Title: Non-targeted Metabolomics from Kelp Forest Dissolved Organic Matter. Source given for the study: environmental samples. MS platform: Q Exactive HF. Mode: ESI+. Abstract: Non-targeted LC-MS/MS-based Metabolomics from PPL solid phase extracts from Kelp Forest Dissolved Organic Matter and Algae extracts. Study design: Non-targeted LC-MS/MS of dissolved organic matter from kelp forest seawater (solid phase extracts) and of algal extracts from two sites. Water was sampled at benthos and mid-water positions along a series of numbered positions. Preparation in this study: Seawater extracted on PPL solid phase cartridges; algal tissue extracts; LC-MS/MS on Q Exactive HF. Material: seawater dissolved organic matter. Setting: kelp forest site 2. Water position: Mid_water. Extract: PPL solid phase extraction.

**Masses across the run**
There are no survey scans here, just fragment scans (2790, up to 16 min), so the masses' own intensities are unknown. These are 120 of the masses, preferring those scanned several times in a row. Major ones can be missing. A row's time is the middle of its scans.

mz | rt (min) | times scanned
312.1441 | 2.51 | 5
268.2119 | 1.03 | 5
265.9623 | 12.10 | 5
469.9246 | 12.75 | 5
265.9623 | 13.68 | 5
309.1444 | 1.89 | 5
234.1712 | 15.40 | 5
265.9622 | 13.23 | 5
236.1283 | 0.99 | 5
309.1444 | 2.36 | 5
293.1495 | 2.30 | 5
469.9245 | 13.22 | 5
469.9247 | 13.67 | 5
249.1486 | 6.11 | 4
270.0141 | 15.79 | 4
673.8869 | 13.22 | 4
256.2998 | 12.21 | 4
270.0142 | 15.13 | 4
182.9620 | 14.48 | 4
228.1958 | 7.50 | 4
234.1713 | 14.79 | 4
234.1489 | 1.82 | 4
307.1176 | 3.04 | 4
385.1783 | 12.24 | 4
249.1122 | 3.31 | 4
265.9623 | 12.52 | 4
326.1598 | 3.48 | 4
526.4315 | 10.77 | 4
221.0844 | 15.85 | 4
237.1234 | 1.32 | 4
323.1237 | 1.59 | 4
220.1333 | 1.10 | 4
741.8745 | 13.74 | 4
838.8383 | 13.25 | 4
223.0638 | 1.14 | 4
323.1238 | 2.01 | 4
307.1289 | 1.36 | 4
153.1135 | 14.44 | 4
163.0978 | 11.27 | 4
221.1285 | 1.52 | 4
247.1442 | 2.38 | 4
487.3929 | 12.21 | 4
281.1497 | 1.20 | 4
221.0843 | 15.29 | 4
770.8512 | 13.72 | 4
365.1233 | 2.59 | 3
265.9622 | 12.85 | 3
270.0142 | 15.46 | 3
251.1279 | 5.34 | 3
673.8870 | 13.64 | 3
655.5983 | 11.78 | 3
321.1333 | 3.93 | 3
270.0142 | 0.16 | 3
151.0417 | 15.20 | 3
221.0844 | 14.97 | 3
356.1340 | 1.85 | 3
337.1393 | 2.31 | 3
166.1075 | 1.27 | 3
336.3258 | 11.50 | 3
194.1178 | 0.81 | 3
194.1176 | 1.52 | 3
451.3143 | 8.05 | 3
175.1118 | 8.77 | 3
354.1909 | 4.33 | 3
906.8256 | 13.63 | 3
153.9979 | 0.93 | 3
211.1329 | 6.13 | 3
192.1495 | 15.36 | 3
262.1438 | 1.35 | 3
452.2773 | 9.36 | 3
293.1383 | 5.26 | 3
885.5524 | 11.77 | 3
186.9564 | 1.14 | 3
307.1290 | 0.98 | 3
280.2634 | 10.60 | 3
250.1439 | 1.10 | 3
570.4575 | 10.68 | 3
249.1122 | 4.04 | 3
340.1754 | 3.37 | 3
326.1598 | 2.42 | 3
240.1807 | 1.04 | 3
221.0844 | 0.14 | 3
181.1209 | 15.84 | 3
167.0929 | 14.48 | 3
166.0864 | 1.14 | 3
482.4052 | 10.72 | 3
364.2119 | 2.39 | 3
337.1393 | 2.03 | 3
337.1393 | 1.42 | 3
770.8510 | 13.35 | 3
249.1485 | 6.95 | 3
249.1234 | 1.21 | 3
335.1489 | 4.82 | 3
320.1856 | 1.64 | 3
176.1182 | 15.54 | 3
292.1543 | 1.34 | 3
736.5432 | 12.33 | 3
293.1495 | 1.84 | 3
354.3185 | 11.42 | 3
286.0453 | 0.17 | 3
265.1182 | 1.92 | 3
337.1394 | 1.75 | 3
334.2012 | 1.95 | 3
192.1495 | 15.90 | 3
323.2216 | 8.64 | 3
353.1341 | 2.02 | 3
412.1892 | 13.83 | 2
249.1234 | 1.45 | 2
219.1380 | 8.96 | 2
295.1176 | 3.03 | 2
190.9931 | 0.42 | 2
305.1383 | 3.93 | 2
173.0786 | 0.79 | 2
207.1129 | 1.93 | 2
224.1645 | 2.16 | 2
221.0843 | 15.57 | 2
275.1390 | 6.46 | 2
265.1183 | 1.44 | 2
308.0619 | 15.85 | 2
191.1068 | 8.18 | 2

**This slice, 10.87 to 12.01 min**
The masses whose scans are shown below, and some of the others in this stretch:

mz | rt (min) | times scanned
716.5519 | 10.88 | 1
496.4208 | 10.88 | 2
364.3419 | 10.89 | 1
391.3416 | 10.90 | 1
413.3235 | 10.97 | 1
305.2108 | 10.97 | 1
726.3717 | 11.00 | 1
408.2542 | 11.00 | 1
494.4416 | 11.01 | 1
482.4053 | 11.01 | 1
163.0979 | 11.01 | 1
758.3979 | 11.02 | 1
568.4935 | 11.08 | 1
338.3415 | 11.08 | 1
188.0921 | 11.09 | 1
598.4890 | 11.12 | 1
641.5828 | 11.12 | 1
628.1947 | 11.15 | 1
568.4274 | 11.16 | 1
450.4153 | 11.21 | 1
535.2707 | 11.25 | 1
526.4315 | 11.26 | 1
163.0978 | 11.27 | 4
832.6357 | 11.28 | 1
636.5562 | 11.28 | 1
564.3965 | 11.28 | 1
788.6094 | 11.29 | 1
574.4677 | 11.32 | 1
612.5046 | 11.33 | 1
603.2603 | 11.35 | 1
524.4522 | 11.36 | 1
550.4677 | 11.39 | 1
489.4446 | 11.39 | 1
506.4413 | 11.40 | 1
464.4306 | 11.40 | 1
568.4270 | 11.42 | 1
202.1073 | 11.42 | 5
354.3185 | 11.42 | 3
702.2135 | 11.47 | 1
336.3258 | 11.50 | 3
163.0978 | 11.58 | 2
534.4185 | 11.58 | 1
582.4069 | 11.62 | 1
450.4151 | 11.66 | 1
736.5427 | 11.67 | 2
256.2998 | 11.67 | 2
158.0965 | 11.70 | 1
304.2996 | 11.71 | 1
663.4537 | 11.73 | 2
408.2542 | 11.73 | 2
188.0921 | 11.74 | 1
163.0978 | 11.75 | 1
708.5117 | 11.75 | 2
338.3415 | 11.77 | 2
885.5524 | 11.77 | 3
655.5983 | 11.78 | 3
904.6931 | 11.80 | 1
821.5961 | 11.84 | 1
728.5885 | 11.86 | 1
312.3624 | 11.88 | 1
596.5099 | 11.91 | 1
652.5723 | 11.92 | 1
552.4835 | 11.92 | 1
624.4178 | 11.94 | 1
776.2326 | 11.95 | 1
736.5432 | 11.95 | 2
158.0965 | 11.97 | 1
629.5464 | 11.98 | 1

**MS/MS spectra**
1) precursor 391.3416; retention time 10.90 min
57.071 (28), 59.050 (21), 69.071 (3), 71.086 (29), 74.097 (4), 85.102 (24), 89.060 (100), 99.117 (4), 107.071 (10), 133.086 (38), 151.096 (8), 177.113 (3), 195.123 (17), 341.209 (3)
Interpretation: Tentatively 2-[2-[2-(2-tetradecoxyethoxy)ethoxy]ethoxy]ethanol, CCCCCCCCCCCCCCOCCOCCOCCOCCO or a related isomer (C22H46O5, [M+H]+).
Assigned peaks: 195.123 = C8H19O5+ loss of C14H28; 151.096 = C6H15O4+; 107.071 = C4H11O3+; 85.102 = C6H13+; 71.086 = C5H11+; 59.050 = C3H7O+; 57.071 = C4H9+

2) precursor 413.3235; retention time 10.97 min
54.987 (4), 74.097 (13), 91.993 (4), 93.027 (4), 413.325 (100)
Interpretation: Comes out with scan 1, and together they fit one molecule, C22H46O5, as [M+H]+ there and [M+Na]+ here. The ion is then C22H46NaO5+.

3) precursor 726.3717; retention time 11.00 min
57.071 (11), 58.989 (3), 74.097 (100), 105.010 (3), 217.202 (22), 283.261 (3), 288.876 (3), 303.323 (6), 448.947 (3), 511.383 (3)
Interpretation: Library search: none. No formula scored well. Low-mass fragments fit 74.097 C4H12N+, 57.071 C4H9+.

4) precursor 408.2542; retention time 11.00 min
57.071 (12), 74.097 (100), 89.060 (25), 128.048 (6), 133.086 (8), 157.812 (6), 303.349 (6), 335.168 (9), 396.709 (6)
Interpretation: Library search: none. Tentative formulas, best first: C26H34NO3+, score 0.23. Low-mass fragments fit 133.086 C6H13O3+, 89.060 C4H9O2+, 74.097 C4H12N+.

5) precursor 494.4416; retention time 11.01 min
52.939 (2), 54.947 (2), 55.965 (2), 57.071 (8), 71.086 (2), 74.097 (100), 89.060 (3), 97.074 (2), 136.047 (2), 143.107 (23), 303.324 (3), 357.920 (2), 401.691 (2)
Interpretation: Best ion formula, uncertain: C27H60NO6+. The call may need more than this one scan.
Assigned peaks: 143.107 = C8H15O2+; 57.071 = C4H9+

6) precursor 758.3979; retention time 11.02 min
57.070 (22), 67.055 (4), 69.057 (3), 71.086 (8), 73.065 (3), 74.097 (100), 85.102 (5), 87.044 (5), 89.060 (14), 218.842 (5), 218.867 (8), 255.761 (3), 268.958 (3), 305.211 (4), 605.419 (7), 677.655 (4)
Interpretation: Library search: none. No formula scored well. Low-mass fragments fit 89.060 C4H9O2+, 87.044 C4H7O2+, 85.102 C6H13+, 74.097 C4H12N+, 71.086 C5H11+, 57.070 C4H9+.

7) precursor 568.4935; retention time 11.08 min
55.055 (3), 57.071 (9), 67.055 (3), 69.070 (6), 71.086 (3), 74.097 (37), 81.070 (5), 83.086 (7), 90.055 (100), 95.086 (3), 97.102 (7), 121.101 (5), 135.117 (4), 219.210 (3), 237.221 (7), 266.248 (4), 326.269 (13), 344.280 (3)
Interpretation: Tentatively CC(C)CCCCCCCCCCCC(=O)OC(CCCCCCCCCCCC(C)C)CC(=O)NCC(=O)O or a related isomer (C34H65NO5, [M+H]+).
Assigned peaks: 237.221 = C16H29O+; 135.117 = C10H15+; 121.101 = C9H13+; 97.102 = C7H13+; 90.055 = C3H8NO2+; 83.086 = C6H11+; 81.070 = C6H9+; 74.097 = C4H12N+; 69.070 = C5H9+; 57.071 = C4H9+

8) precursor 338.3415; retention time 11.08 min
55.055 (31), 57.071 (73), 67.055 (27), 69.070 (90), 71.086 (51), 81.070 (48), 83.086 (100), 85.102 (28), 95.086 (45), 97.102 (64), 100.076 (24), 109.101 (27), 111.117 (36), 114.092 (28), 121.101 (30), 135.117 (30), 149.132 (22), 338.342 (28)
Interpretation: Likely formula C22H43NO ([M+H]+, ion C22H44NO+). Class: Fatty Acyls.
Assigned peaks: 338.342 = precursor; 149.132 = C11H17+; 135.117 = C10H15+; 121.101 = C9H13+; 114.092 = C6H12NO+; 111.117 = C8H15+; 109.101 = C8H13+; 100.076 = C5H10NO+; 97.102 = C7H13+; 95.086 = C7H11+; 85.102 = C6H13+; 83.086 = C6H11+; 81.070 = C6H9+; 71.086 = C5H11+; 69.070 = C5H9+; 67.055 = C5H7+; 57.071 = C4H9+; 55.055 = C4H7+

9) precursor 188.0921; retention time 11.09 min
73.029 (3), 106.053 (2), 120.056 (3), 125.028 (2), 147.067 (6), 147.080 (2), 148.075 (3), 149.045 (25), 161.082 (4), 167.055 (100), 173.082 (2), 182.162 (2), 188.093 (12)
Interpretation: Reads as siloxane background ion.

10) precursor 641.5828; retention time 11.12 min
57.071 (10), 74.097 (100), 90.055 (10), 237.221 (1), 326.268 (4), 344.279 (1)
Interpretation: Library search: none. Tentative formulas, best first: C38H77N2O5+, score 0.26. Low-mass fragments fit 90.055 C3H8NO2+, 74.097 C4H12N+.

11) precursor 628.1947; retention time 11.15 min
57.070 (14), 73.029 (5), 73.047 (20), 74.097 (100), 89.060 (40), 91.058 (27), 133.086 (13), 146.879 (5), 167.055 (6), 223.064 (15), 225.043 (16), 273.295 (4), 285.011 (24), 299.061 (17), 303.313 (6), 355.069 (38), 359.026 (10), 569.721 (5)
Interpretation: Reads as siloxane background ion.

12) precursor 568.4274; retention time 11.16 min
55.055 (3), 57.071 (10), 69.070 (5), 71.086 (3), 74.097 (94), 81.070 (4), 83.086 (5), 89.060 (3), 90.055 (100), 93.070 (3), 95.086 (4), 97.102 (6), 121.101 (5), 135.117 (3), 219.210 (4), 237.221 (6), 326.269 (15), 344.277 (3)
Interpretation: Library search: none. No formula scored well. Low-mass fragments fit 121.101 C9H13+, 97.102 C7H13+, 90.055 C3H8NO2+, 83.086 C6H11+, 74.097 C4H12N+, 69.070 C5H9+.

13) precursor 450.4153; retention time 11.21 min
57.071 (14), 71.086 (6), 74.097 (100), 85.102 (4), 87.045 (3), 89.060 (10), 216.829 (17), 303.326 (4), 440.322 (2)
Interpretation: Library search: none. No formula scored well. Low-mass fragments fit 89.060 C4H9O2+, 74.097 C4H12N+, 71.086 C5H11+.

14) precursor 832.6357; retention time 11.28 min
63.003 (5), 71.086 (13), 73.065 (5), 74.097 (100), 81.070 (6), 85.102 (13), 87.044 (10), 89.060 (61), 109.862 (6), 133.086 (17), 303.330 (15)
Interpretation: Best ion formula, uncertain: C42H90NO14+.
Assigned peaks: 133.086 = C6H13O3+; 89.060 = C4H9O2+; 87.044 = C4H7O2+; 85.102 = C6H13+; 81.070 = C6H9+; 73.065 = C4H9O+; 71.086 = C5H11+

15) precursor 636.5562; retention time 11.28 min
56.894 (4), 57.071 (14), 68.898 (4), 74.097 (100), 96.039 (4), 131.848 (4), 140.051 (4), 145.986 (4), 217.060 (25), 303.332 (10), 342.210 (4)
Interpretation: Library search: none. Tentative formulas, best first: C39H74NO5+, score 0.25. Low-mass fragments fit 74.097 C4H12N+.

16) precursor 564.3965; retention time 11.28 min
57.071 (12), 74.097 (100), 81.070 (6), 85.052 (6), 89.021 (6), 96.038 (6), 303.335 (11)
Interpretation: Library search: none. No formula scored well. Low-mass fragments fit 81.070 C6H9+, 74.097 C4H12N+, 57.071 C4H9+.

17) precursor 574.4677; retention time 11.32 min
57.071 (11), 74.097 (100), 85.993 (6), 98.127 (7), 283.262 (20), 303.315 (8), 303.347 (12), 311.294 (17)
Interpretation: Best ion formula, uncertain: C32H64NO7+.
Assigned peaks: 74.097 = C4H12N+; 57.071 = C4H9+

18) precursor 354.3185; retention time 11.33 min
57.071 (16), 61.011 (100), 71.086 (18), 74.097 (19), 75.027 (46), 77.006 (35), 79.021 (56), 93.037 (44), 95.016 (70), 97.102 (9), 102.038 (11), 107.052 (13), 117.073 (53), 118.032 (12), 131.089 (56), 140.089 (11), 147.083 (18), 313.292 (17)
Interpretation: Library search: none. No formula scored well. Low-mass fragments fit 74.097 C4H12N+, 71.086 C5H11+.

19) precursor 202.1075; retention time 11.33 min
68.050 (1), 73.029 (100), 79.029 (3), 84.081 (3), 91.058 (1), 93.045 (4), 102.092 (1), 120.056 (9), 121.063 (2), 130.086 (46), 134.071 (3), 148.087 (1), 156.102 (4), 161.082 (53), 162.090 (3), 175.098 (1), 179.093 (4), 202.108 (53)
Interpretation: Composition C9H16NO4+; not identified further. This scan alone may not settle the call.
Assigned peaks: 202.108 = precursor; 161.082 = C7H13O4+ loss of C2H3N; 130.086 = C6H12NO2+ loss of C3H4O2; 73.029 = C3H5O2+ loss of C6H11NO2

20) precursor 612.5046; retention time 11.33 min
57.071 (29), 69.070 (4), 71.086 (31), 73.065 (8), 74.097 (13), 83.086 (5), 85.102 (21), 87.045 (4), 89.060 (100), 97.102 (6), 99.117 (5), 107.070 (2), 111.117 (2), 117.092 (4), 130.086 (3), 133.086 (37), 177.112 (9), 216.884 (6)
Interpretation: Tentatively CCCCCCCCCCCCOCCOCCOCCOCCOCCOCCOCCOCCOCCCC or a related isomer (C32H66O9, [M+NH4]+).
Assigned peaks: 117.092 = C6H13O2+; 99.117 = C7H15+; 97.102 = C7H13+; 87.045 = C4H7O2+; 85.102 = C6H13+; 83.086 = C6H11+; 73.065 = C4H9O+; 71.086 = C5H11+; 69.070 = C5H9+; 57.071 = C4H9+

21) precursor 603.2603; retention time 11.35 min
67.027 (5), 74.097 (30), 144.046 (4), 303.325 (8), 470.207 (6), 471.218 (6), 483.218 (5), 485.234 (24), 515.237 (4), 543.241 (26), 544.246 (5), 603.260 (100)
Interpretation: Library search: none. No formula scored well. Neutral losses: C2H4O2 to 543.241, C5H8O4 to 471.218. Low-mass fragments fit 74.097 C4H12N+.

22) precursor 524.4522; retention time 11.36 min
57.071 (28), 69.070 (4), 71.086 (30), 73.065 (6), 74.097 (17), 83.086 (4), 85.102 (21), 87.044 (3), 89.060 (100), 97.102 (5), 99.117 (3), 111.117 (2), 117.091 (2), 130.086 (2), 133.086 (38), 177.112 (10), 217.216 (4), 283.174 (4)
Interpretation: Tentatively CCCCCCCCCCCCCCCCOCCOCCOCCOCCOCCOCCO or a related isomer (C28H58O7, [M+NH4]+).
Assigned peaks: 97.102 = C7H13+; 85.102 = C6H13+; 73.065 = C4H9O+; 71.086 = C5H11+; 57.071 = C4H9+

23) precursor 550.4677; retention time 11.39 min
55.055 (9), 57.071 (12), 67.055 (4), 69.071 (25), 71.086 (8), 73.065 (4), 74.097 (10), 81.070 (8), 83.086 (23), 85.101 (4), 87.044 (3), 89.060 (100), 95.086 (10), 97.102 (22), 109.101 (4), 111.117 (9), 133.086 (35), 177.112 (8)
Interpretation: Tentatively CCCCCCCCC=CCCCCCCCCOCCOCCOCCOCCOCCOCCO or a related isomer (C30H60O7, [M+NH4]+).
Assigned peaks: 111.117 = C8H15+; 109.101 = C8H13+; 97.102 = C7H13+; 95.086 = C7H11+; 85.101 = C6H13+; 83.086 = C6H11+; 81.070 = C6H9+; 71.086 = C5H11+; 69.071 = C5H9+; 57.071 = C4H9+; 55.055 = C4H7+

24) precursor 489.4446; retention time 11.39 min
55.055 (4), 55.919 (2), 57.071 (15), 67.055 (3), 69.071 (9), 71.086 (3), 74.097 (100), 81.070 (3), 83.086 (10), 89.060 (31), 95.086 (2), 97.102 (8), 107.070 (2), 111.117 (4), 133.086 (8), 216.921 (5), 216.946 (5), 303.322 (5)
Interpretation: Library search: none. No formula scored well. Low-mass fragments fit 97.102 C7H13+, 89.060 C4H9O2+, 83.086 C6H11+, 74.097 C4H12N+.

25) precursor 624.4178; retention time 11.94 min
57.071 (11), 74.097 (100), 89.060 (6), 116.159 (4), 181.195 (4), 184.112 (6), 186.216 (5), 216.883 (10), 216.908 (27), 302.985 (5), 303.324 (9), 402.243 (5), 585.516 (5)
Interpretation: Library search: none. No formula scored well. Low-mass fragments fit 89.060 C4H9O2+, 74.097 C4H12N+.

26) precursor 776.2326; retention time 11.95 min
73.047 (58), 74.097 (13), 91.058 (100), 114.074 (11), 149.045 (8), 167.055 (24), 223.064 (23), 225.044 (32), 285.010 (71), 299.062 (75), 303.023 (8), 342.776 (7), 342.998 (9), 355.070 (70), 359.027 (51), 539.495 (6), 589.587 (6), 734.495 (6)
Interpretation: Reads as siloxane background ion.

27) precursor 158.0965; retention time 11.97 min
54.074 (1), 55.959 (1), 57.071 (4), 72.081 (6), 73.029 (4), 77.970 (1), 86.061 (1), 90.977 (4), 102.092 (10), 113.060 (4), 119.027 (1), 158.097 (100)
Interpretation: Best ion formula, uncertain: C11H12N+. May be an in-source fragment.

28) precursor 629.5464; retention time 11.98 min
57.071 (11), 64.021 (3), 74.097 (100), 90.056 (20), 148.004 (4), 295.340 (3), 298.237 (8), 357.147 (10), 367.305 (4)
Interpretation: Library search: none. Tentative formulas, best first: C36H73N2O6+, score 0.44. Low-mass fragments fit 90.056 C3H8NO2+, 74.097 C4H12N+.

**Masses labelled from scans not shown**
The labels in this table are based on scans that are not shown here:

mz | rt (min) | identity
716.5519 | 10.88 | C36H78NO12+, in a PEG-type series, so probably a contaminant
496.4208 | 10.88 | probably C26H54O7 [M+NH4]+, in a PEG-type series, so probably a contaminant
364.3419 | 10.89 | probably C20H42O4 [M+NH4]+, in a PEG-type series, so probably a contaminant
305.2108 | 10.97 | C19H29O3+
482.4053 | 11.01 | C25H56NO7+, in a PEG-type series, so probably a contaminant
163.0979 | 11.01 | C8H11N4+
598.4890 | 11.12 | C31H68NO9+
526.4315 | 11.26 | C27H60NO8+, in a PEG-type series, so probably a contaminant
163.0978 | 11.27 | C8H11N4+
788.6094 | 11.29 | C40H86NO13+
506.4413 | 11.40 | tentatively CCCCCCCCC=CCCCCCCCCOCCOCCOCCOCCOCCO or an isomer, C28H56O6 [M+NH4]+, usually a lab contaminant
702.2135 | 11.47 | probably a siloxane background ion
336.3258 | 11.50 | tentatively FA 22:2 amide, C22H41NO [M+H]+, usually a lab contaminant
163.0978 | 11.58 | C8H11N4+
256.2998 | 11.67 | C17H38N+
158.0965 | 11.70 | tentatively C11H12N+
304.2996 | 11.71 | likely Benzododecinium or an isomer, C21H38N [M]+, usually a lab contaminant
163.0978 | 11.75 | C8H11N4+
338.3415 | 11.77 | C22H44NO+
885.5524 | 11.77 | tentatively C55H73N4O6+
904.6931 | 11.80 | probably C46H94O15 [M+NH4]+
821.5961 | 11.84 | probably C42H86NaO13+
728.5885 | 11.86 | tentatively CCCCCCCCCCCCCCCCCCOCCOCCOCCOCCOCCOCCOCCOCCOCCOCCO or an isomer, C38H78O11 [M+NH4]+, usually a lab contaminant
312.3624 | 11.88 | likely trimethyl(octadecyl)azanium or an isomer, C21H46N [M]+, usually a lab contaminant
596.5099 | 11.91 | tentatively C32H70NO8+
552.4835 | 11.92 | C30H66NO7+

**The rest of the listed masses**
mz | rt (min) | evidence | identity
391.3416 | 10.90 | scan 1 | tentatively 2-[2-[2-(2-tetradecoxyethoxy)ethoxy]ethoxy]ethanol or an isomer, C22H46O5 [M+H]+, usually a lab contaminant
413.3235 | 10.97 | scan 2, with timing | probably [M+Na]+ of the molecule that gives 391.3416 (C22H46O5), usually a lab contaminant
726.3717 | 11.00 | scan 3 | no label
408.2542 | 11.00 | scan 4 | no label
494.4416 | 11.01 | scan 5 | tentatively C27H60NO6+
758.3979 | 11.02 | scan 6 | no label
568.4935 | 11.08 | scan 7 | tentatively CC(C)CCCCCCCCCCCC(=O)OC(CCCCCCCCCCCC(C)C)CC(=O)NCC(=O)O or an isomer, C34H65NO5 [M+H]+
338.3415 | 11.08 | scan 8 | probably C22H43NO [M+H]+
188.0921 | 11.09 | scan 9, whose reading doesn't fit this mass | no label
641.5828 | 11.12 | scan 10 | no label
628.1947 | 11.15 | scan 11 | probably a siloxane background ion
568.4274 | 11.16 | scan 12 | no label
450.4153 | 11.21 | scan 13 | no label
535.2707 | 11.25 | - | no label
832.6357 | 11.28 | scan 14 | tentatively C42H90NO14+
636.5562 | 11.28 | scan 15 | no label
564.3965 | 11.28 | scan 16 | no label
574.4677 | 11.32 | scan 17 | tentatively C32H64NO7+
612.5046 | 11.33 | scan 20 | tentatively CCCCCCCCCCCCOCCOCCOCCOCCOCCOCCOCCOCCOCCCC or an isomer, C32H66O9 [M+NH4]+, usually a lab contaminant
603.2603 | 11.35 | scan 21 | no label
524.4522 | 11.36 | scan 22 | tentatively CCCCCCCCCCCCCCCCOCCOCCOCCOCCOCCOCCO or an isomer, C28H58O7 [M+NH4]+, usually a lab contaminant
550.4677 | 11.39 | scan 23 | tentatively CCCCCCCCC=CCCCCCCCCOCCOCCOCCOCCOCCOCCO or an isomer, C30H60O7 [M+NH4]+, usually a lab contaminant
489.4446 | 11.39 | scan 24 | no label
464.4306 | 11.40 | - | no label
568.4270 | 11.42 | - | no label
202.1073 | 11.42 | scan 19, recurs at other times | probably C9H16NO4+ (perhaps background, or a peak's tail)
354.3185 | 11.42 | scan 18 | no label
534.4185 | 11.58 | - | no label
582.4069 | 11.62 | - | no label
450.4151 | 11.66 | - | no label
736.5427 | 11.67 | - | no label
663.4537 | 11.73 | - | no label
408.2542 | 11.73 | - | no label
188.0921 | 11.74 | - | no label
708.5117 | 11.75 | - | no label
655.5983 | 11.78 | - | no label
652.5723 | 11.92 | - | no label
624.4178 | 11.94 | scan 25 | no label
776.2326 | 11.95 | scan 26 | probably a siloxane background ion
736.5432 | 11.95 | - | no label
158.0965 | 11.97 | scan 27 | tentatively C11H12N+
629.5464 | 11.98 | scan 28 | no label

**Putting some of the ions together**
- At 10.90 min, 2 masses probably come from one molecule, tentatively 2-[2-[2-(2-tetradecoxyethoxy)ethoxy]ethoxy]ethanol or an isomer (C22H46O5), usually a lab contaminant: 391.3416 [M+H]+ and 413.3235 [M+Na]+.